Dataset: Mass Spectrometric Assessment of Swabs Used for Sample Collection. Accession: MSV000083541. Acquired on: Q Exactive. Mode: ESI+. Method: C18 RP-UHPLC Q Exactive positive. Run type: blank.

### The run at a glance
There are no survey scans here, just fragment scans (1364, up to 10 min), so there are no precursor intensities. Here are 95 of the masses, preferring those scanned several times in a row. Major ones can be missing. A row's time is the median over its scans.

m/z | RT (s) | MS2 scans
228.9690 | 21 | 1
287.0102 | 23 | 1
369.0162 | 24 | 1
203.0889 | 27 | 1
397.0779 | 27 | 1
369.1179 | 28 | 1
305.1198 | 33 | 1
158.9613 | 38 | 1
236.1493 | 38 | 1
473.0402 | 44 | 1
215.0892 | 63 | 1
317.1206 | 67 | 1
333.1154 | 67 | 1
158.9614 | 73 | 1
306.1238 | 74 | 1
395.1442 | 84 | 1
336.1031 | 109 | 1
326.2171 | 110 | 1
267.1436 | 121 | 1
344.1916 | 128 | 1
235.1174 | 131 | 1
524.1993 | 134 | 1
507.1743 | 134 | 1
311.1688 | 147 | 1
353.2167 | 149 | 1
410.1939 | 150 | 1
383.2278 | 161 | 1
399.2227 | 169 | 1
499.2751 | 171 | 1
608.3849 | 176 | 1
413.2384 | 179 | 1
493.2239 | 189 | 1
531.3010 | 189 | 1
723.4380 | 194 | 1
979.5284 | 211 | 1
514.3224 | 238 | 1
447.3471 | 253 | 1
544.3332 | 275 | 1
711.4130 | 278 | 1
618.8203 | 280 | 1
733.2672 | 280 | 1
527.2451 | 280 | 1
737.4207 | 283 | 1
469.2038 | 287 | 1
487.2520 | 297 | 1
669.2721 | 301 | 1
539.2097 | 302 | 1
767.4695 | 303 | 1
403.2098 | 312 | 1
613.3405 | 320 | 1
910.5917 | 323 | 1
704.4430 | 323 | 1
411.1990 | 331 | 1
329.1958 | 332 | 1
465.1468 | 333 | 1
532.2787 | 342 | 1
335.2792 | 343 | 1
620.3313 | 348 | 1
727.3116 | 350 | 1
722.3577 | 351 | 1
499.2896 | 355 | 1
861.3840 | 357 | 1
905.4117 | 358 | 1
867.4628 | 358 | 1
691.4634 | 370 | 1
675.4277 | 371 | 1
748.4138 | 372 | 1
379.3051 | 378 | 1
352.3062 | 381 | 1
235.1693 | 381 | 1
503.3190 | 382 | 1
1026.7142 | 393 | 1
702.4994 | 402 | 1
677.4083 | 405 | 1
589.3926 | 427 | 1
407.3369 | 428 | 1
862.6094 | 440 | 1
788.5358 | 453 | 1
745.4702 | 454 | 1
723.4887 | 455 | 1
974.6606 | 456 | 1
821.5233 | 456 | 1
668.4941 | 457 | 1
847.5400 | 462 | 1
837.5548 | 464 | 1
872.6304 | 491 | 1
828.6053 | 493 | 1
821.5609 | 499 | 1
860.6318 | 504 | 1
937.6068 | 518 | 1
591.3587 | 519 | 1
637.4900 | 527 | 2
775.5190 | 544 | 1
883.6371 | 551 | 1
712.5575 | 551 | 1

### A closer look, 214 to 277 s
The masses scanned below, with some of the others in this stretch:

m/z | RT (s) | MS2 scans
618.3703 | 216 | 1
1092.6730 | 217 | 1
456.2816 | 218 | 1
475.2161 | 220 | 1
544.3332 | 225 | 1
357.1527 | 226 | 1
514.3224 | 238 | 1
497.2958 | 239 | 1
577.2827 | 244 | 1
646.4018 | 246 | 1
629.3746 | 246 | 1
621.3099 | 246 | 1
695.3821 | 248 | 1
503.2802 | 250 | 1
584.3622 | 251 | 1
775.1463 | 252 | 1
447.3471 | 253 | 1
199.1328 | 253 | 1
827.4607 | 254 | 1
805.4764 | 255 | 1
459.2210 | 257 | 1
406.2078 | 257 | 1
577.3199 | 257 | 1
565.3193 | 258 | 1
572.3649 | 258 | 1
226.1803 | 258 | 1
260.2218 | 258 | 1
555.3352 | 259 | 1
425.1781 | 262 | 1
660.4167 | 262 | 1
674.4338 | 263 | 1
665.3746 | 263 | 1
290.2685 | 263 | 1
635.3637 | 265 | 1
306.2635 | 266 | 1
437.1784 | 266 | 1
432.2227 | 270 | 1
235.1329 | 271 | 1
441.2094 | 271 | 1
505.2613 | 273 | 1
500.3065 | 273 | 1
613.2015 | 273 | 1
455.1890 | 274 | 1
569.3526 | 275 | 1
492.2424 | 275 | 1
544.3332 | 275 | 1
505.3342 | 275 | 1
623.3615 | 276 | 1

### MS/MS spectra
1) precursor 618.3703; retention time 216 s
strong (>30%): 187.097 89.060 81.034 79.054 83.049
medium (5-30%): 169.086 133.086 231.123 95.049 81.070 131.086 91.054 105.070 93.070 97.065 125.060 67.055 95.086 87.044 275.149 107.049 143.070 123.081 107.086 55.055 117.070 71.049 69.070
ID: Ion formula probably C27H56NO14+. The call may need more than this one scan.
Peak assignments: 275.149: C13H23O6+; 231.123: C11H19O5+; 187.097: C9H15O4+; 169.086: C9H13O3+; 143.070: C7H11O3+; 131.086: C10H11+; 125.060: C7H9O2+; 123.081: C8H11O+; 117.070: C9H9+; 107.086: C8H11+; 107.049: C7H7O+; 105.070: C8H9+; 97.065: C6H9O+; 95.086: C7H11+; 95.049: C6H7O+; 93.070: C7H9+; 91.054: C7H7+; 89.060: C4H9O2+; 87.044: C4H7O2+; 83.049: C5H7O+; 81.070: C6H9+; 81.034: C5H5O+; 79.054: C6H7+; 71.049: C4H7O+; 69.070: C5H9+; 67.055: C5H7+; 55.055: C4H7+

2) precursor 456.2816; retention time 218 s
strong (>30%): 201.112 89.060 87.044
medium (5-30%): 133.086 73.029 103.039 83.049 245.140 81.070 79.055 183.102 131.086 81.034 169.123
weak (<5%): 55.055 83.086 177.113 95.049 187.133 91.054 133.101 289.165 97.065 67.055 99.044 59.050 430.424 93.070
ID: Ion C20H42NO10+, likely [M+NH4]+ of C20H38O10; structure open. This scan alone may not settle the call.
Peak assignments: 245.140: C12H21O5+; 201.112: C10H17O4+; 187.133: C10H19O3+; 183.102: C10H15O3+; 169.123: C10H17O2+; 131.086: C10H11+; 103.039: C4H7O3+; 95.049: C6H7O+; 91.054: C7H7+; 89.060: C4H9O2+; 87.044: C4H7O2+; 83.086: C6H11+; 83.049: C5H7O+; 81.070: C6H9+; 81.034: C5H5O+; 79.055: C6H7+; 73.029: C3H5O2+; 55.055: C4H7+
Candidates for C20H38O10 [M+NH4]+, with the chance of each: O=C(O)CCCCCCC(=O)OCCOCCOCCOCCOCCOCCO (in silico) (0.15); other (0.85)

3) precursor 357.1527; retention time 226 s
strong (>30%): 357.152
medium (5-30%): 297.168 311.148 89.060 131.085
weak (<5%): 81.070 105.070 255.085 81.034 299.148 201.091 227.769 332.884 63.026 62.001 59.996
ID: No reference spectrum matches. Tentative formulas, best first: C21H25O3S+, score 0.11. Losses from the precursor: CH2O2 to 311.148. Low-mass fragments fit 105.070 C8H9+, 89.060 C4H9O2+, 81.070 C6H9+, 81.034 C5H5O+.

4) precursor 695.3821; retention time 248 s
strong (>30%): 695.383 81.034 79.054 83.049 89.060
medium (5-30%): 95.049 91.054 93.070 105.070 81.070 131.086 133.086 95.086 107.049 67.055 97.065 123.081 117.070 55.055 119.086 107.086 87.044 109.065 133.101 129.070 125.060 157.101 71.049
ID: Ion C31H60NaO15+, likely [M+Na]+ of C31H60O15; structure open. Another ion of the same compound would help confirm this.
Peak assignments: 695.383: C31H60NaO15+ (precursor); 157.101: C12H13+; 131.086: C10H11+; 129.070: C10H9+; 125.060: C7H9O2+; 123.081: C8H11O+; 119.086: C9H11+; 117.070: C9H9+; 109.065: C7H9O+; 107.086: C8H11+; 107.049: C7H7O+; 105.070: C8H9+; 97.065: C6H9O+; 95.086: C7H11+; 95.049: C6H7O+; 93.070: C7H9+; 91.054: C7H7+; 89.060: C4H9O2+; 87.044: C4H7O2+; 83.049: C5H7O+; 81.070: C6H9+; 81.034: C5H5O+; 79.054: C6H7+; 71.049: C4H7O+; 67.055: C5H7+; 55.055: C4H7+

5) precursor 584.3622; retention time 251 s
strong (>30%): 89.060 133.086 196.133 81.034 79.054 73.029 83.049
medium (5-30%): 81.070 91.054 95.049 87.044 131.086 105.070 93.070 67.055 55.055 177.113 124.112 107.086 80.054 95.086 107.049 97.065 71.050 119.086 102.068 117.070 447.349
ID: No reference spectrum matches. Tentative formulas, best first: C31H54NO7S+, score 0.36. Low-mass fragments fit 131.086 C10H11+, 124.112 C8H14N+, 119.086 C9H11+, 117.070 C9H9+, 107.086 C8H11+, 107.049 C7H7O+, 105.070 C8H9+, 97.065 C6H9O+, 95.086 C7H11+, 95.049 C6H7O+, 93.070 C7H9+, 91.054 C7H7+, 89.060 C4H9O2+, 87.044 C4H7O2+, 83.049 C5H7O+, 81.070 C6H9+, 81.034 C5H5O+, 79.054 C6H7+, 73.029 C3H5O2+, 71.050 C4H7O+, 67.055 C5H7+, 55.055 C4H7+.

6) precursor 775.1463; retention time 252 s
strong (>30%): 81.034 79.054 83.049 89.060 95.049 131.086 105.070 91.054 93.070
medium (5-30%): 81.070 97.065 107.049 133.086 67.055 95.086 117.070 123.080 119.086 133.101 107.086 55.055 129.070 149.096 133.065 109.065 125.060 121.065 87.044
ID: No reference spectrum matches. Formula: undetermined. Low-mass fragments fit 149.096 C10H13O+, 131.086 C10H11+, 129.070 C10H9+, 125.060 C7H9O2+, 123.080 C8H11O+, 121.065 C8H9O+, 119.086 C9H11+, 117.070 C9H9+, 109.065 C7H9O+, 107.086 C8H11+, 107.049 C7H7O+, 105.070 C8H9+, 97.065 C6H9O+, 95.086 C7H11+, 95.049 C6H7O+, 93.070 C7H9+, 91.054 C7H7+, 89.060 C4H9O2+, 87.044 C4H7O2+, 83.049 C5H7O+, 81.070 C6H9+, 81.034 C5H5O+, 79.054 C6H7+, 67.055 C5H7+, 55.055 C4H7+.

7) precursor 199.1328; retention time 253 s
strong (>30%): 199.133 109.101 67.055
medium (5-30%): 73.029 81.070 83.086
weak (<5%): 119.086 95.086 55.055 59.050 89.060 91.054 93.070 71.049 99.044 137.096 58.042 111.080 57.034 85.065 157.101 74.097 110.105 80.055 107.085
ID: Composition C11H19O3+; not identified further.
Peak assignments: 199.133: C11H19O3+ (precursor); 137.096: C9H13O+ loss of C2H6O2; 119.086: C9H11+; 111.080: C7H11O+ loss of C4H8O2; 109.101: C8H13+ loss of C3H6O3; 99.044: C5H7O2+ loss of C6H12O; 95.086: C7H11+ loss of C4H8O3; 93.070: C7H9+ loss of C4H10O3; 91.054: C7H7+; 85.065: C5H9O+ loss of C6H10O2; 83.086: C6H11+ loss of C5H8O3; 81.070: C6H9+ loss of C5H10O3; 73.029: C3H5O2+ loss of C8H14O; 71.049: C4H7O+ loss of C7H12O2; 67.055: C5H7+ loss of C6H12O3; 59.050: C3H7O+ loss of C8H12O2; 57.034: C3H5O+ loss of C8H14O2; 55.055: C4H7+ loss of C7H12O3

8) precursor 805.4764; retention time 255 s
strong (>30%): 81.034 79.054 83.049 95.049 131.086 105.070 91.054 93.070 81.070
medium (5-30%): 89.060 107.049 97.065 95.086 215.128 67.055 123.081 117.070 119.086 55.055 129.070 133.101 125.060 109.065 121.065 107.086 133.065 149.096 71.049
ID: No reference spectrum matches. Formula: undetermined. Low-mass fragments fit 149.096 C10H13O+, 131.086 C10H11+, 129.070 C10H9+, 125.060 C7H9O2+, 123.081 C8H11O+, 121.065 C8H9O+, 119.086 C9H11+, 117.070 C9H9+, 109.065 C7H9O+, 107.086 C8H11+, 107.049 C7H7O+, 105.070 C8H9+, 97.065 C6H9O+, 95.086 C7H11+, 95.049 C6H7O+, 93.070 C7H9+, 91.054 C7H7+, 89.060 C4H9O2+, 83.049 C5H7O+, 81.070 C6H9+, 81.034 C5H5O+, 79.054 C6H7+, 71.049 C4H7O+, 67.055 C5H7+, 55.055 C4H7+.

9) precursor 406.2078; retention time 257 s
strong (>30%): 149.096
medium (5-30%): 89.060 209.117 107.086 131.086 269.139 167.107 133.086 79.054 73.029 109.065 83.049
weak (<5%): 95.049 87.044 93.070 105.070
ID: Ion C18H32NO9+, likely [M+NH4]+ of C18H28O9; structure open.
Peak assignments: 269.139: C14H21O5+ loss of C4H11NO4; 209.117: C12H17O3+ loss of C6H15NO6; 167.107: C10H15O2+; 149.096: C10H13O+; 131.086: C10H11+; 109.065: C7H9O+; 107.086: C8H11+; 105.070: C8H9+; 95.049: C6H7O+; 93.070: C7H9+; 89.060: C4H9O2+; 87.044: C4H7O2+; 83.049: C5H7O+; 79.054: C6H7+; 73.029: C3H5O2+
Candidates for C18H28O9 [M+NH4]+, with the chance of each: CC(=O)OCC(OC(C)=O)C1(C)CCC(C(C)(COC(C)=O)OC(C)=O)O1 (0.11); other (0.89)

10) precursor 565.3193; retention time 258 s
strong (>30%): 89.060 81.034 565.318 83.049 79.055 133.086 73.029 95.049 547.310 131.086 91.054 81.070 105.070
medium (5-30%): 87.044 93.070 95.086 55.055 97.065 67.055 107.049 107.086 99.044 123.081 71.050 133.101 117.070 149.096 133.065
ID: Level 4: C31H49O7S+.
Peak assignments: 565.318: C31H49O7S+ (precursor); 547.310: C31H47O6S+ loss of H2O; 149.096: C10H13O+; 133.065: C9H9O+; 131.086: C10H11+; 123.081: C8H11O+; 117.070: C9H9+; 107.086: C8H11+; 107.049: C7H7O+; 105.070: C8H9+; 99.044: C5H7O2+; 97.065: C6H9O+; 95.086: C7H11+; 95.049: C6H7O+; 93.070: C7H9+; 91.054: C7H7+; 87.044: C4H7O2+; 83.049: C5H7O+; 81.070: C6H9+; 81.034: C5H5O+; 79.055: C6H7+; 73.029: C3H5O2+; 71.050: C4H7O+; 67.055: C5H7+; 55.055: C4H7+

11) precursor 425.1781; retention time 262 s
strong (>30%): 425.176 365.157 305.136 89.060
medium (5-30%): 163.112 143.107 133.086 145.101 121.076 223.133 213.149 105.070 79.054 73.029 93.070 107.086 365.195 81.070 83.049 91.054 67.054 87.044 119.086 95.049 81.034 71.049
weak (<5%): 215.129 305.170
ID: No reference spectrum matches. Tentative formulas, best first: C19H30NaO9+, score 0.26; C17H25N6O7+, score 0.26. Losses from the precursor: C2H4O2 to 365.157. Low-mass fragments fit 163.112 C11H15O+, 145.101 C11H13+, 143.107 C8H15O2+, 121.076 C7H9N2+, 119.086 C9H11+, 107.086 C8H11+, 105.070 C8H9+, 95.049 C6H7O+, 93.070 C7H9+, 91.054 C7H7+, 89.060 C4H9O2+, 87.044 C4H7O2+, 83.049 C5H7O+, 81.070 C6H9+, 81.034 C5H5O+, 79.054 C6H7+, 73.029 C3H5O2+, 71.049 C4H7O+, 67.054 C5H7+.

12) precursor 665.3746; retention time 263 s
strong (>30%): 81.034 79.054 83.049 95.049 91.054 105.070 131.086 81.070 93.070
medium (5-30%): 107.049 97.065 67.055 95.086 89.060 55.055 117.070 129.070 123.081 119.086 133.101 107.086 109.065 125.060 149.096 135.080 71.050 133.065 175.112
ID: Ion C30H58NaO14+, likely [M+Na]+ of C30H58O14; structure open. Another ion of the same compound would help confirm this.
Peak assignments: 175.112: C12H15O+; 149.096: C10H13O+; 135.080: C9H11O+; 133.065: C9H9O+; 131.086: C10H11+; 129.070: C10H9+; 125.060: C7H9O2+; 123.081: C8H11O+; 119.086: C9H11+; 117.070: C9H9+; 109.065: C7H9O+; 107.086: C8H11+; 107.049: C7H7O+; 105.070: C8H9+; 97.065: C6H9O+; 95.086: C7H11+; 95.049: C6H7O+; 93.070: C7H9+; 91.054: C7H7+; 89.060: C4H9O2+; 83.049: C5H7O+; 81.070: C6H9+; 81.034: C5H5O+; 79.054: C6H7+; 71.050: C4H7O+; 67.055: C5H7+; 55.055: C4H7+

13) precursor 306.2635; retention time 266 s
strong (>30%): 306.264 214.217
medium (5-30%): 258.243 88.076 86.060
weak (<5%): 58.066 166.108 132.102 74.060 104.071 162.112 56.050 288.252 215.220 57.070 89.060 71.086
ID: Ion formula probably C16H36NO4+.
Peak assignments: 306.264: C16H36NO4+ (precursor); 258.243: C15H32NO2+ loss of CH4O2; 214.217: C13H28NO+ loss of C3H8O3; 166.108: C6H16NO4+ loss of C10H20; 162.112: C7H16NO3+ loss of C9H20O; 132.102: C6H14NO2+ loss of C10H22O2; 104.071: C4H10NO2+; 88.076: C4H10NO+; 86.060: C4H8NO+; 74.060: C3H8NO+; 58.066: C3H8N+; 57.070: C4H9+; 56.050: C3H6N+

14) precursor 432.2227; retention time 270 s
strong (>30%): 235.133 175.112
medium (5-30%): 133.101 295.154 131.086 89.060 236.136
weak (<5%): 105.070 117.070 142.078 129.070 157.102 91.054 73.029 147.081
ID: Ion C20H34NO9+, likely [M+NH4]+ of C20H30O9; structure open. Class: Carboxylic acids and derivatives.
Peak assignments: 295.154: C16H23O5+ loss of C4H11NO4; 235.133: C14H19O3+ loss of C6H15NO6; 175.112: C12H15O+; 157.102: C12H13+; 131.086: C10H11+; 129.070: C10H9+; 117.070: C9H9+; 105.070: C8H9+; 89.060: C4H9O2+

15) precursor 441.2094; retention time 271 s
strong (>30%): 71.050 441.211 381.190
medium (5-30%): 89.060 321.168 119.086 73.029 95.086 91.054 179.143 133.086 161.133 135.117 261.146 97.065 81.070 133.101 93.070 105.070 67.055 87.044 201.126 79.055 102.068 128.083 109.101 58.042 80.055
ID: Ion C20H34NaO9+, likely [M+Na]+ of C20H34O9; structure open.
Peak assignments: 441.211: C20H34NaO9+ (precursor); 381.190: C18H30NaO7+ loss of C2H4O2; 321.168: C16H26NaO5+ loss of C4H8O4; 261.146: C14H22NaO3+ loss of C6H12O6; 201.126: C12H18NaO+; 179.143: C12H19O+; 161.133: C12H17+; 135.117: C10H15+; 119.086: C9H11+; 109.101: C8H13+; 105.070: C8H9+; 97.065: C6H9O+; 95.086: C7H11+; 93.070: C7H9+; 91.054: C7H7+; 89.060: C4H9O2+; 87.044: C4H7O2+; 81.070: C6H9+; 79.055: C6H7+; 73.029: C3H5O2+; 71.050: C4H7O+; 67.055: C5H7+

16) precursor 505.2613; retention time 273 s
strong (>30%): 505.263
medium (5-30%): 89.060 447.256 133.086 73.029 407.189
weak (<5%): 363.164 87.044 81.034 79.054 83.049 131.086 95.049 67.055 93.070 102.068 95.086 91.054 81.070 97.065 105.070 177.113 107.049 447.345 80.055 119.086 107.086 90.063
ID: Ion C22H42NaO11+, likely [M+Na]+ of C22H42O11; structure open. Class: Carboxylic acids and derivatives. Another ion of the same compound would help confirm this.
Peak assignments: 505.263: C22H42NaO11+ (precursor); 447.256: C20H40NaO9+ loss of C2H2O2; 407.189: C16H32NaO10+ loss of C6H10O; 131.086: C10H11+; 119.086: C9H11+; 107.086: C8H11+; 107.049: C7H7O+; 105.070: C8H9+; 97.065: C6H9O+; 95.086: C7H11+; 95.049: C6H7O+; 93.070: C7H9+; 91.054: C7H7+; 89.060: C4H9O2+; 87.044: C4H7O2+; 83.049: C5H7O+; 81.070: C6H9+; 81.034: C5H5O+; 79.054: C6H7+; 73.029: C3H5O2+; 67.055: C5H7+

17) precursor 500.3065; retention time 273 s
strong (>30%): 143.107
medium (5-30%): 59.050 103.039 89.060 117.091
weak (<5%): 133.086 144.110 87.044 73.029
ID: Appears at about the same time as scan 16, and together they fit one molecule, C22H42O11, as [M+Na]+ there and [M+NH4]+ here. Tentatively CCCCCC(=O)OCCOCCOCCOCCOCCOCCOCCOCC(=O)O (C22H42O11, [M+NH4]+). Class: Carboxylic acids and derivatives.
Peak assignments: 143.107: C8H15O2+; 117.091: C6H13O2+; 103.039: C4H7O3+; 89.060: C4H9O2+; 59.050: C3H7O+
Candidates for C22H42O11 [M+NH4]+, with the chance of each: CCCCCC(=O)OCCOCCOCCOCCOCCOCCOCCOCC(=O)O (0.52); other (0.48)

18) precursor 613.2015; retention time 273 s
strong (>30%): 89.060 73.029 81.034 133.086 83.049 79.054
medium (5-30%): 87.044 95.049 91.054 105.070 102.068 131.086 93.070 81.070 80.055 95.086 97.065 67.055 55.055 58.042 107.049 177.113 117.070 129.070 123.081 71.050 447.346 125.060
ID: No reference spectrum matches. Formula: undetermined. Low-mass fragments fit 131.086 C10H11+, 129.070 C10H9+, 125.060 C7H9O2+, 123.081 C8H11O+, 117.070 C9H9+, 107.049 C7H7O+, 105.070 C8H9+, 97.065 C6H9O+, 95.086 C7H11+, 95.049 C6H7O+, 93.070 C7H9+, 91.054 C7H7+, 89.060 C4H9O2+, 87.044 C4H7O2+, 83.049 C5H7O+, 81.070 C6H9+, 81.034 C5H5O+, 79.054 C6H7+, 73.029 C3H5O2+, 71.050 C4H7O+, 67.055 C5H7+, 55.055 C4H7+.

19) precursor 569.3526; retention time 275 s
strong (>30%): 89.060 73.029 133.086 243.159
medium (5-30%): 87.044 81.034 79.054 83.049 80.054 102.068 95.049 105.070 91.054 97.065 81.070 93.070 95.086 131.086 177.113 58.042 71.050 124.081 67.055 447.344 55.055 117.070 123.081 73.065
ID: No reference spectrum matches. Tentative formulas, best first: C27H53O12+, score 0.73. If right, neutral C27H52O12, [M+H]+. Under C27H53O12+: peaks explained: 243.159 C13H23O4+, 131.086 C10H11+, 123.081 C8H11O+, 117.070 C9H9+, 105.070 C8H9+, 97.065 C6H9O+, 95.086 C7H11+, 95.049 C6H7O+, 93.070 C7H9+, 91.054 C7H7+, 89.060 C4H9O2+, 87.044 C4H7O2+, 83.049 C5H7O+, 81.070 C6H9+, 81.034 C5H5O+, 79.054 C6H7+, 73.065 C4H9O+, 73.029 C3H5O2+, 71.050 C4H7O+, 67.055 C5H7+, 55.055 C4H7+.

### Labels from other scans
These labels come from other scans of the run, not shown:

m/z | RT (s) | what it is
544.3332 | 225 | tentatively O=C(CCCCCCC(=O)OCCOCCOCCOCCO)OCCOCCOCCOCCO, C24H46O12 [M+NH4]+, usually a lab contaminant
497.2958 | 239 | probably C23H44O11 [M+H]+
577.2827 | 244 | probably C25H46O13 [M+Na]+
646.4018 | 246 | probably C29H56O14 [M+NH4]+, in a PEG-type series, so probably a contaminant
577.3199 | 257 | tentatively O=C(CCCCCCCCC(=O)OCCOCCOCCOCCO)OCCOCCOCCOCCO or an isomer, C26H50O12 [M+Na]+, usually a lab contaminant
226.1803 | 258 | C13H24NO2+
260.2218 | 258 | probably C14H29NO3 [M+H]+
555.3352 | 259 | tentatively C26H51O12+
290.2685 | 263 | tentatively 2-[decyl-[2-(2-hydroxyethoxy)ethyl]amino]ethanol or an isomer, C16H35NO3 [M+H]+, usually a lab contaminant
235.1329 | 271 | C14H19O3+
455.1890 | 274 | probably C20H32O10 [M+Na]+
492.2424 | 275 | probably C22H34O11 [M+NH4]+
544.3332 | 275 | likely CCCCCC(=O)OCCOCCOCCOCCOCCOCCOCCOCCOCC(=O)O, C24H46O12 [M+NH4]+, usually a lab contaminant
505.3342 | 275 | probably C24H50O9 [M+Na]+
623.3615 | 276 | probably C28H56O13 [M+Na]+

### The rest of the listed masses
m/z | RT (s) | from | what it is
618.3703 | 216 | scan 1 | tentatively C27H56NO14+
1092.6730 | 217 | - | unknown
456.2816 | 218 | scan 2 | probably C20H38O10 [M+NH4]+
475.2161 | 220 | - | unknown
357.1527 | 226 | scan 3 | unknown
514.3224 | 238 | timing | probably [M+NH4]+ of the molecule that gives 497.2958 (C23H44O11)
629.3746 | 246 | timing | probably [M+H]+ of the molecule that gives 646.4018 (C29H56O14), in a PEG-type series, so probably a contaminant
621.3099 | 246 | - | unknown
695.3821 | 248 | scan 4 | probably C31H60O15 [M+Na]+
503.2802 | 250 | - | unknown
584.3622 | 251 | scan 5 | unknown
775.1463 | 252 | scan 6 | unknown
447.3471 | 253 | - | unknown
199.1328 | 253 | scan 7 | C11H19O3+
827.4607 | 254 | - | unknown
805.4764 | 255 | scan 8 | unknown
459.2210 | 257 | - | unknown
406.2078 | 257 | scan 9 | probably C18H28O9 [M+NH4]+
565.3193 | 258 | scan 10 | C31H49O7S+
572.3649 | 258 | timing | probably [M+NH4]+ of the molecule that gives 577.3199 (tentatively O=C(CCCCCCCCC(=O)OCCOCCOCCOCCO)OCCOCCOCCOCCO or an isomer), usually a lab contaminant
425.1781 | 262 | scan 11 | unknown
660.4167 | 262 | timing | probably [M+NH4]+ of the molecule that gives 665.3746 (C30H58O14)
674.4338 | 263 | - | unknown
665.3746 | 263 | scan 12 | probably C30H58O14 [M+Na]+
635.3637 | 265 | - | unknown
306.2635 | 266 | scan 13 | tentatively C16H36NO4+
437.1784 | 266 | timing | probably [M+Na]+ of the molecule that gives 432.2227 (C20H30O9)
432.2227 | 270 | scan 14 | probably C20H30O9 [M+NH4]+
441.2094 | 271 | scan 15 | probably C20H34O9 [M+Na]+
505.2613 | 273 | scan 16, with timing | probably [M+Na]+ of the molecule that gives 500.3065 (tentatively CCCCCC(=O)OCCOCCOCCOCCOCCOCCOCCOCC(=O)O), usually a lab contaminant
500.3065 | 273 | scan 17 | tentatively CCCCCC(=O)OCCOCCOCCOCCOCCOCCOCCOCC(=O)O, C22H42O11 [M+NH4]+, usually a lab contaminant
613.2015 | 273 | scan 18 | unknown
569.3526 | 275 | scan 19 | unknown

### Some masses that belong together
- At 239 s, 2 masses probably come from one molecule, C23H44O11: 497.2958 [M+H]+ and 514.3224 [M+NH4]+.
- At 246 s, 2 masses probably come from one molecule, C29H56O14, in a PEG-type series, so probably a contaminant: 646.4018 [M+NH4]+ and 629.3746 [M+H]+.
- At 257 s, 2 masses probably come from one molecule, tentatively O=C(CCCCCCCCC(=O)OCCOCCOCCOCCO)OCCOCCOCCOCCO or an isomer (C26H50O12), usually a lab contaminant: 577.3199 [M+Na]+ and 572.3649 [M+NH4]+.
- At 263 s, 2 masses probably come from one molecule, C30H58O14: 665.3746 [M+Na]+ and 660.4167 [M+NH4]+.
- At 270 s, 2 masses probably come from one molecule, C20H30O9: 432.2227 [M+NH4]+ and 437.1784 [M+Na]+.
- At 273 s, 2 masses probably come from one molecule, tentatively CCCCCC(=O)OCCOCCOCCOCCOCCOCCOCCOCC(=O)O (C22H42O11), usually a lab contaminant: 500.3065 [M+NH4]+ and 505.2613 [M+Na]+.